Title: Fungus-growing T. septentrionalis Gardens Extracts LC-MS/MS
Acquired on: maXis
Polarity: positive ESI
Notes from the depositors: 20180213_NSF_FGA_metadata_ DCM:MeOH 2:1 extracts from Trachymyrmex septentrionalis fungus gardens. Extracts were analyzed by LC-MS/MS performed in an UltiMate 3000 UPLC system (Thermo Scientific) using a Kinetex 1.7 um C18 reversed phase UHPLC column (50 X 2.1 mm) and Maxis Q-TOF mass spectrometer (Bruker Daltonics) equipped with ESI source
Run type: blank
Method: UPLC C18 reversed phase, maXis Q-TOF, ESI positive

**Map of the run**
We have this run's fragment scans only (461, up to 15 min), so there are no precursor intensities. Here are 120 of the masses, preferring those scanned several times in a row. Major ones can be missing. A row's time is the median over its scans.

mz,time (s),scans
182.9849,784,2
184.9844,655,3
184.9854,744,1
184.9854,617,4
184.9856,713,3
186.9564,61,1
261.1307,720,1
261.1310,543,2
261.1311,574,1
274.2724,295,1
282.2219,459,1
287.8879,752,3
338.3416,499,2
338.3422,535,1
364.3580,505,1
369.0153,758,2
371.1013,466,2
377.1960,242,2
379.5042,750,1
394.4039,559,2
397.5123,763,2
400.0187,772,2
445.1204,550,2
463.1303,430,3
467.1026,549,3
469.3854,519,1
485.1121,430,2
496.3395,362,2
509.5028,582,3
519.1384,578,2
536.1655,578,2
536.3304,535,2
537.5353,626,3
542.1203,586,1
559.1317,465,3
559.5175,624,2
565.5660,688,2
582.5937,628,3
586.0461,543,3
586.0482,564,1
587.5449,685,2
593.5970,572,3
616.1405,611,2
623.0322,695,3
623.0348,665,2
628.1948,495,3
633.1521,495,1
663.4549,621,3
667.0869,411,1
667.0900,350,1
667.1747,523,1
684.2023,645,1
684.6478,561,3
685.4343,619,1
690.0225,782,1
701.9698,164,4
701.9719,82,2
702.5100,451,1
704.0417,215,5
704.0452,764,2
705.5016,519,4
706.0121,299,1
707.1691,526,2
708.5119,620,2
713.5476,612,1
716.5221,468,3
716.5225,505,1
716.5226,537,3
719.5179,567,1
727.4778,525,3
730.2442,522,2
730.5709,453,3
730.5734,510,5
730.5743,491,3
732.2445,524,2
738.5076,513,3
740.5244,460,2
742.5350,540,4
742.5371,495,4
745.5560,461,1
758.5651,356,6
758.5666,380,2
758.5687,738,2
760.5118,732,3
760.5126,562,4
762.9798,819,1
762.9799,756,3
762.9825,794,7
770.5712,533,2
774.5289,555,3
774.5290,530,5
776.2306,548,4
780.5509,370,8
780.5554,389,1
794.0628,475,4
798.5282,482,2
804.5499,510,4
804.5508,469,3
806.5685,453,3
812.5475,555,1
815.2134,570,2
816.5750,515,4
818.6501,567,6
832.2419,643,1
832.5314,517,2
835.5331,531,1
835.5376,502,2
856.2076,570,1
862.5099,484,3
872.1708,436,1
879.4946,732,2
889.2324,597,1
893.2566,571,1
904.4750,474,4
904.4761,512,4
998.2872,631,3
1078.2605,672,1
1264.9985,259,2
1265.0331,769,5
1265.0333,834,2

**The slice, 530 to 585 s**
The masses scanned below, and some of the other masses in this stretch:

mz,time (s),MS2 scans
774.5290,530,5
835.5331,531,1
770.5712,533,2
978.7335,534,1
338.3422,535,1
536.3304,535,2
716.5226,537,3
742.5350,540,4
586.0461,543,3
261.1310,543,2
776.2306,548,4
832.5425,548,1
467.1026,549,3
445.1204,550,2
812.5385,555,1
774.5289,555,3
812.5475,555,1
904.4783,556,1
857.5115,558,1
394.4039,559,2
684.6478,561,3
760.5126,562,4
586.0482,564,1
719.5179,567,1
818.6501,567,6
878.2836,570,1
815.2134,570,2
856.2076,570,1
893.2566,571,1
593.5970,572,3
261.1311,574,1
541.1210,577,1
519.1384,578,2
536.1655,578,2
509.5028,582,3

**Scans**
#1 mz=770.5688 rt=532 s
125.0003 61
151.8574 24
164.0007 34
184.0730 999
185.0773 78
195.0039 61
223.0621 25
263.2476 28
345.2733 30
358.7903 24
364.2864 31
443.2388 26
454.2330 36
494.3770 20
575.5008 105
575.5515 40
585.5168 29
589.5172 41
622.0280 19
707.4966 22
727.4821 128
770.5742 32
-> Ion formula C43H81NO8P+; adduct and structure open. Likely class: Glycerophospholipids.
Peaks: 125.0003 C2H6O4P+ | 184.0730 C5H15NO4P+ | 575.5008 C37H67O4+ | 589.5172 C38H69O4+ | 770.5742 precursor

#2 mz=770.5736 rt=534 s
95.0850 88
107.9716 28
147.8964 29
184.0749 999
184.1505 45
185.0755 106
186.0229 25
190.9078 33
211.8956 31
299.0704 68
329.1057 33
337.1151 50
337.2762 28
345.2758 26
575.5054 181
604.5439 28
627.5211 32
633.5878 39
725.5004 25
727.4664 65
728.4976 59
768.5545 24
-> Tentative composition C43H81NO8P+. Likely class: Glycerophospholipids.
Peaks: 95.0850 C7H11+ | 575.5054 C37H67O4+

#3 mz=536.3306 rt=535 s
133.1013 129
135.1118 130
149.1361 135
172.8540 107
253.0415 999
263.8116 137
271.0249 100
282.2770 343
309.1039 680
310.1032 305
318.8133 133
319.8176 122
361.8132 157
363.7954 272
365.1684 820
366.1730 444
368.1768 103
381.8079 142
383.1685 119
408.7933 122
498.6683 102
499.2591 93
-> By mass alone: 135.1118 C5H15N2O2+, 133.1013 C10H13+. No formula scored well. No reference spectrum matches.

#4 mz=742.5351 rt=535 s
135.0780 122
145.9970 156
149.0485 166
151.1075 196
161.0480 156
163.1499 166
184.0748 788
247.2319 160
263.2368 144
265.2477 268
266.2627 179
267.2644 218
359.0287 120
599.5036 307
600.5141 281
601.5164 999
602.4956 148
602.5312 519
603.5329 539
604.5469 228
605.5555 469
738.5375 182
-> Ion formula C41H77NO8P+; adduct and structure open. Likely class: Glycerophospholipids.
Peaks: 149.0485 C8H7NO2+• | 161.0480 C9H7NO2+• | 263.2368 C18H31O+ | 599.5036 C39H67O4+ | 600.5141 C35H71NO4P+ | 601.5164 C39H69O4+ | 603.5329 C39H71O4+ | 605.5555 C39H73O4+

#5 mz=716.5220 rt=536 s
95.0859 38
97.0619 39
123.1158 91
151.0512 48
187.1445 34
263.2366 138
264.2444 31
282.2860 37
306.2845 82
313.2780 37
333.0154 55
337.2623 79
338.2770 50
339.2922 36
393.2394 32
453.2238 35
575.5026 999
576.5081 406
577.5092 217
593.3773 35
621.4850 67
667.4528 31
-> Level 3: PE 34:2 | C39H74NO8P | [M+H]+.
Peaks: 123.1158 C9H15+ | 151.0512 C5H12O3P+ | 263.2366 C18H31O+ | 575.5026 C37H67O4+ | 621.4850 C34H70O7P+ (loss of C5H5NO)

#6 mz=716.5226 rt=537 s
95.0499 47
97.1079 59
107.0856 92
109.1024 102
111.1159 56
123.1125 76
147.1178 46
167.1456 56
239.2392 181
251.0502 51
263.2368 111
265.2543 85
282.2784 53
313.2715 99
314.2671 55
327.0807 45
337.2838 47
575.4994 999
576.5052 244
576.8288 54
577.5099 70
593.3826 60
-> Lipid: PE 34:2 (C39H74NO8P, [M+H]+).
Peaks: 95.0499 C6H7O+ | 107.0856 C8H11+ | 109.1024 C8H13+ | 111.1159 C8H15+ | 147.1178 C11H15+ | 263.2368 C18H31O+ | 265.2543 C18H33O+ | 282.2784 C18H36NO+ | 313.2715 C19H37O3+ | 314.2671 C18H36NO3+

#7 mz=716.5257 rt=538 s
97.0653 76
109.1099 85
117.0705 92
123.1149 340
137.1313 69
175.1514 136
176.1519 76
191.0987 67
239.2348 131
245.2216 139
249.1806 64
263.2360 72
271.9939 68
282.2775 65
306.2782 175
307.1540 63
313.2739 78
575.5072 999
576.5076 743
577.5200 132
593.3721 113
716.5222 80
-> Fragments are those of a phosphatidylethanolamine. Mass fits PE 34:2, C39H74NO8P, as [M+H]+.
Peaks: 97.0653 C6H9O+ | 117.0705 C9H9+ | 137.1313 C10H17+ | 263.2360 C18H31O+ | 282.2775 C18H36NO+ | 306.2782 C20H36NO+ | 307.1540 C17H23O5+ | 313.2739 C19H37O3+ | 575.5072 C37H67O4+ | 576.5076 C33H71NO4P+ | 577.5200 C37H69O4+ | 716.5222 precursor

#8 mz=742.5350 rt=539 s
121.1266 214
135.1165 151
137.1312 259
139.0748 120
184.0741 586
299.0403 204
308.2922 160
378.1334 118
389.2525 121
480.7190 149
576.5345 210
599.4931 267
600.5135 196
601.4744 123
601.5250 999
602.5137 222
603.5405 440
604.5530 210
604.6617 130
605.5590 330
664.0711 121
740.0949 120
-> Tentative composition C41H77NO8P+.

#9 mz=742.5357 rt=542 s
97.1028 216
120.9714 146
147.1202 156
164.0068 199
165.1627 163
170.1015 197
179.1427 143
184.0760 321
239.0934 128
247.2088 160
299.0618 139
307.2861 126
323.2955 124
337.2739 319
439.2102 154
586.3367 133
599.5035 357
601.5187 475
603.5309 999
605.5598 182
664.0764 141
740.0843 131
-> Tentative composition C41H77NO8P+. Likely class: Glycerophospholipids.
Peaks: 165.1627 C12H21+ | 179.1427 C12H19O+ | 184.0760 C12H10NO+ | 239.0934 C12H15O5+ | 323.2955 C21H39O2+ | 337.2739 C21H37O3+ | 599.5035 C39H67O4+ | 601.5187 C39H69O4+

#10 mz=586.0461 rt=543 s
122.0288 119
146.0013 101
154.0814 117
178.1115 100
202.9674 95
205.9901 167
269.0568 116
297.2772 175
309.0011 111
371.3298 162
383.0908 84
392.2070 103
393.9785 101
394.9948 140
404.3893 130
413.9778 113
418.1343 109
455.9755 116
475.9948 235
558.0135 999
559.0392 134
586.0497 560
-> Neutral losses: HCN to 559.0392, C2H4 to 558.0135. No formula scored well. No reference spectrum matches.

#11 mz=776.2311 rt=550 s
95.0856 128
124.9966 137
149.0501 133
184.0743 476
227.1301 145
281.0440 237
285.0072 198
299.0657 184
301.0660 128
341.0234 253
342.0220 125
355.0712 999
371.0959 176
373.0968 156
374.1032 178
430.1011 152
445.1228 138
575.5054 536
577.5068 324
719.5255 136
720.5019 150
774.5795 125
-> Reads as siloxane background ion. This scan alone may not settle the call.

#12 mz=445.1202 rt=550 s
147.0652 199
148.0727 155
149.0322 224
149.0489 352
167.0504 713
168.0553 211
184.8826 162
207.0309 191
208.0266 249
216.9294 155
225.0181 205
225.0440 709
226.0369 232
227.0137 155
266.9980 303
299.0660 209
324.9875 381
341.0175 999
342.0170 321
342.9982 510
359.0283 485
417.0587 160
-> Reads as siloxane background ion. This scan alone may not settle the call.

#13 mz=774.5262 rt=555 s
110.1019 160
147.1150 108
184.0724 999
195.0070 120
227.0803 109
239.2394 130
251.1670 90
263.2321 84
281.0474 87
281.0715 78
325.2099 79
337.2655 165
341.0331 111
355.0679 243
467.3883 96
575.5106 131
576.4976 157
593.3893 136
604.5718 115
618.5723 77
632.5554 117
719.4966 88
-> Probably PS 35:2, C41H76NO10P, as [M+H]+.
Peaks: 184.0724 C5H15NO4P+ | 227.0803 C10H13NO5+• | 467.3883 C25H56O5P+ | 576.4976 C36H66NO4+

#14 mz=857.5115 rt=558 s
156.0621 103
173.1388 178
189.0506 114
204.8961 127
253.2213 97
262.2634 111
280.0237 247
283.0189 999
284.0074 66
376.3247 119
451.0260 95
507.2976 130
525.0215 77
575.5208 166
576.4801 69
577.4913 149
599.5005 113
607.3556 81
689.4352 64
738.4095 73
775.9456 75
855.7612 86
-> Probably PI 34:2, C43H79O13P, as [M+Na]+.
Peaks: 280.0237 C12H8O8+• | 283.0189 C6H13NaO9P+ | 507.2976 C28H43O8+ | 607.3556 C28H57NaO10P+

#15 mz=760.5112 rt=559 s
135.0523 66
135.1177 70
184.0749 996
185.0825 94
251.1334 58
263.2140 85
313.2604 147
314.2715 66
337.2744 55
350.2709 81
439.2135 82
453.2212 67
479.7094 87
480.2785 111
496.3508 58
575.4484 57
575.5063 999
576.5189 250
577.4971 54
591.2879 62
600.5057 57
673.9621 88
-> [M+H]+ of PS 34:2, C40H74NO10P (rule-based lipid annotation).
Peaks: 135.1177 C10H15+ | 185.0825 C9H13O4+ | 314.2715 C18H36NO3+ | 337.2744 C21H37O3+ | 350.2709 C21H36NO3+ | 575.5063 C37H67O4+ | 576.5189 C33H70NO6+ | 577.4971 C33H70O5P+

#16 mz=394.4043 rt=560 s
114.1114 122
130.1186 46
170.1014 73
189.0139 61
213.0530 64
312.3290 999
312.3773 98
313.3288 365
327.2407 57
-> Tentative composition C26H52NO+. This scan alone may not settle the call.

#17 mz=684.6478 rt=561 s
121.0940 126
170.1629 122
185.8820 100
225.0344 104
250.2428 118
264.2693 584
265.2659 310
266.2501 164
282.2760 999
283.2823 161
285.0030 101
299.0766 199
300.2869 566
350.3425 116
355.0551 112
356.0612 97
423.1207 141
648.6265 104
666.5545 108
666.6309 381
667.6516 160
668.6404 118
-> Tentative composition C42H86NO5+.

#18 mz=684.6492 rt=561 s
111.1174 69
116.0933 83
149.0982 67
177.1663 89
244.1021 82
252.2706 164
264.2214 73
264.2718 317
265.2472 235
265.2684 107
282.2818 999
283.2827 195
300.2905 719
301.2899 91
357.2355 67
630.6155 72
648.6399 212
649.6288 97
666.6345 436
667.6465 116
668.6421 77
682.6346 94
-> Ion formula C42H86NO5+; adduct and structure open. This scan alone may not settle the call.

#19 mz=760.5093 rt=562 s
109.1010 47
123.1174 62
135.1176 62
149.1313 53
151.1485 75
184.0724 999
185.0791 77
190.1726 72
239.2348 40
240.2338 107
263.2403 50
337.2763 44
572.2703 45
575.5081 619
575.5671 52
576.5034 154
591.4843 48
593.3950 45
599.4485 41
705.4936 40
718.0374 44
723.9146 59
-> [M+H]+ of PS 34:2, C40H74NO10P (rule-based lipid annotation).
Peaks: 109.1010 C8H13+ | 123.1174 C9H15+ | 135.1176 C10H15+ | 151.1485 C11H19+ | 240.2338 C15H30NO+ | 575.5081 C37H67O4+

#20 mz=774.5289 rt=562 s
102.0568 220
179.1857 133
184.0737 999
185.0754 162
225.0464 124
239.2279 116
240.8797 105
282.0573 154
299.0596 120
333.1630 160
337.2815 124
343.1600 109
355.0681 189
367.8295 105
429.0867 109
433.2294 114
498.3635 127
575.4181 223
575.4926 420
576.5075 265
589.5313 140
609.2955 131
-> Tentatively the lipid PS 35:2 (C41H76NO10P, [M+H]+).
Peaks: 184.0737 C5H15NO4P+ | 576.5075 C33H71NO4P+ | 589.5313 C35H74O4P+

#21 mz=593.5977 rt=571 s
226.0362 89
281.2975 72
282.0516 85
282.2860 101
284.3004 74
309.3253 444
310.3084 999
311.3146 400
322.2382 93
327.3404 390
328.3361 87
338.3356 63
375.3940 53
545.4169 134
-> Tentative composition C38H77N2O2+. This scan alone may not settle the call.
Chance of each structure for C38H76N2O2 [M+H]+: CCCCCCCCCCCCCCCCCC(=O)NCCNC(=O)CCCCCCCCCCCCCCCCC 24% | CC(C)CCCCCCCCCCCCCCC(=O)NCCNC(=O)CCCCCCCCCCCCCCC(C)C 4% | none of these 72%
Peaks: 281.2975 C18H37N2+ | 309.3253 C20H41N2+ | 310.3084 C20H40NO+

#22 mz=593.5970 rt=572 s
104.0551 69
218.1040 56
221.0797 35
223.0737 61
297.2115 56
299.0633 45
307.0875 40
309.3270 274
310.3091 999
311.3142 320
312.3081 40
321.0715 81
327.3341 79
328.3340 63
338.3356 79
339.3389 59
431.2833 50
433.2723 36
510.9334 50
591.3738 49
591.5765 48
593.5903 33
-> Tentative composition C38H77N2O2+. This scan alone may not settle the call.
Chance of each structure for C38H76N2O2 [M+H]+: CCCCCCCCCCCCCCCCCC(=O)NCCNC(=O)CCCCCCCCCCCCCCCCC 24% | CC(C)CCCCCCCCCCCCCCC(=O)NCCNC(=O)CCCCCCCCCCCCCCC(C)C 4% | none of these 72%
Peaks: 309.3270 C20H41N2+ | 310.3091 C20H40NO+ | 339.3389 C21H43N2O+

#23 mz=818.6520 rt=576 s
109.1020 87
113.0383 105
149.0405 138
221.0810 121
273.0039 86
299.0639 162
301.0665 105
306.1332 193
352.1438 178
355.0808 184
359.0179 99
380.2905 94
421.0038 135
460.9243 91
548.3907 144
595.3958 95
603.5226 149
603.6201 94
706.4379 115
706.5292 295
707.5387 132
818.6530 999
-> By mass alone: 113.0383 C9H5+, 109.1020 C8H13+. No formula scored well. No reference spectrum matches.

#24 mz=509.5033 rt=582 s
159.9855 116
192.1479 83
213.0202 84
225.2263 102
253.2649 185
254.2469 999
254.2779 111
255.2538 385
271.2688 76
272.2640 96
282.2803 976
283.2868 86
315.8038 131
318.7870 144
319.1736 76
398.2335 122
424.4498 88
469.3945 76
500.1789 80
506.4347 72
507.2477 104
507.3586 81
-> [M+H]+ of C32H64N2O2; probably N-[2-(tetradecanoylamino)ethyl]hexadecanamide, CCCCCCCCCCCCCCCC(=O)NCCNC(=O)CCCCCCCCCCCCC or a near isomer. Likely class: Fatty Acyls. This scan alone may not settle the call.
Peaks: 253.2649 C16H33N2+ | 254.2469 C16H32NO+ | 282.2803 C18H36NO+ | 424.4498 C28H58NO+ (loss of C4H7NO)

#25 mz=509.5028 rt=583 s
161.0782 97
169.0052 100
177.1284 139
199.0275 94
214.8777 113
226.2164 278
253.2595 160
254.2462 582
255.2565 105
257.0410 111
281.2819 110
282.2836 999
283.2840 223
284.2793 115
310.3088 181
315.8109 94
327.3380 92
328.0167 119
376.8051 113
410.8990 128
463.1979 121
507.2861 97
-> Ion formula C32H65N2O2+; adduct and structure open. This scan alone may not settle the call. Some main peaks are unassigned, so the spectrum may be mixed.

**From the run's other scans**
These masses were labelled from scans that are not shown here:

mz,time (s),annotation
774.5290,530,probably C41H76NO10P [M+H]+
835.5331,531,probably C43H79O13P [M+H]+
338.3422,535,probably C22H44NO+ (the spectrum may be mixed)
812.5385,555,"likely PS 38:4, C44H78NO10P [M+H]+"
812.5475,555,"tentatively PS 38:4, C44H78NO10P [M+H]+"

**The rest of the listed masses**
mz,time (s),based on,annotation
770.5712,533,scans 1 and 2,C43H81NO8P+
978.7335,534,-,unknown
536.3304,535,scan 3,unknown
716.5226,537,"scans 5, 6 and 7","PE 34:2, C39H74NO8P [M+H]+"
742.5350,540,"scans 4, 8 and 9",C41H77NO8P+
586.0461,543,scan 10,unknown
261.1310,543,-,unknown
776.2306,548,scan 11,probably a siloxane background ion
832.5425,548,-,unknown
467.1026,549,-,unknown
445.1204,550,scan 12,probably a siloxane background ion
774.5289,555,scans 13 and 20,"likely PS 35:2, C41H76NO10P [M+H]+"
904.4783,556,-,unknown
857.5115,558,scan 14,"likely PI 34:2, C43H79O13P [M+Na]+"
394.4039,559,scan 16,tentatively C26H52NO+
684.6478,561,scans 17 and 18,tentatively C42H86NO5+
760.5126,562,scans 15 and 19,"PS 34:2, C40H74NO10P [M+H]+"
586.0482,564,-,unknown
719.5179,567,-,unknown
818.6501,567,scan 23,unknown
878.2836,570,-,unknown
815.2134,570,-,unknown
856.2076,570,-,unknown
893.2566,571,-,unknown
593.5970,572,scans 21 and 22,tentatively C38H77N2O2+
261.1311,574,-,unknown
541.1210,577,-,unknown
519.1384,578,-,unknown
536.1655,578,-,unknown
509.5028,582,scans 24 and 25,"likely N-[2-(tetradecanoylamino)ethyl]hexadecanamide or an isomer, C32H64N2O2 [M+H]+, usually a lab contaminant"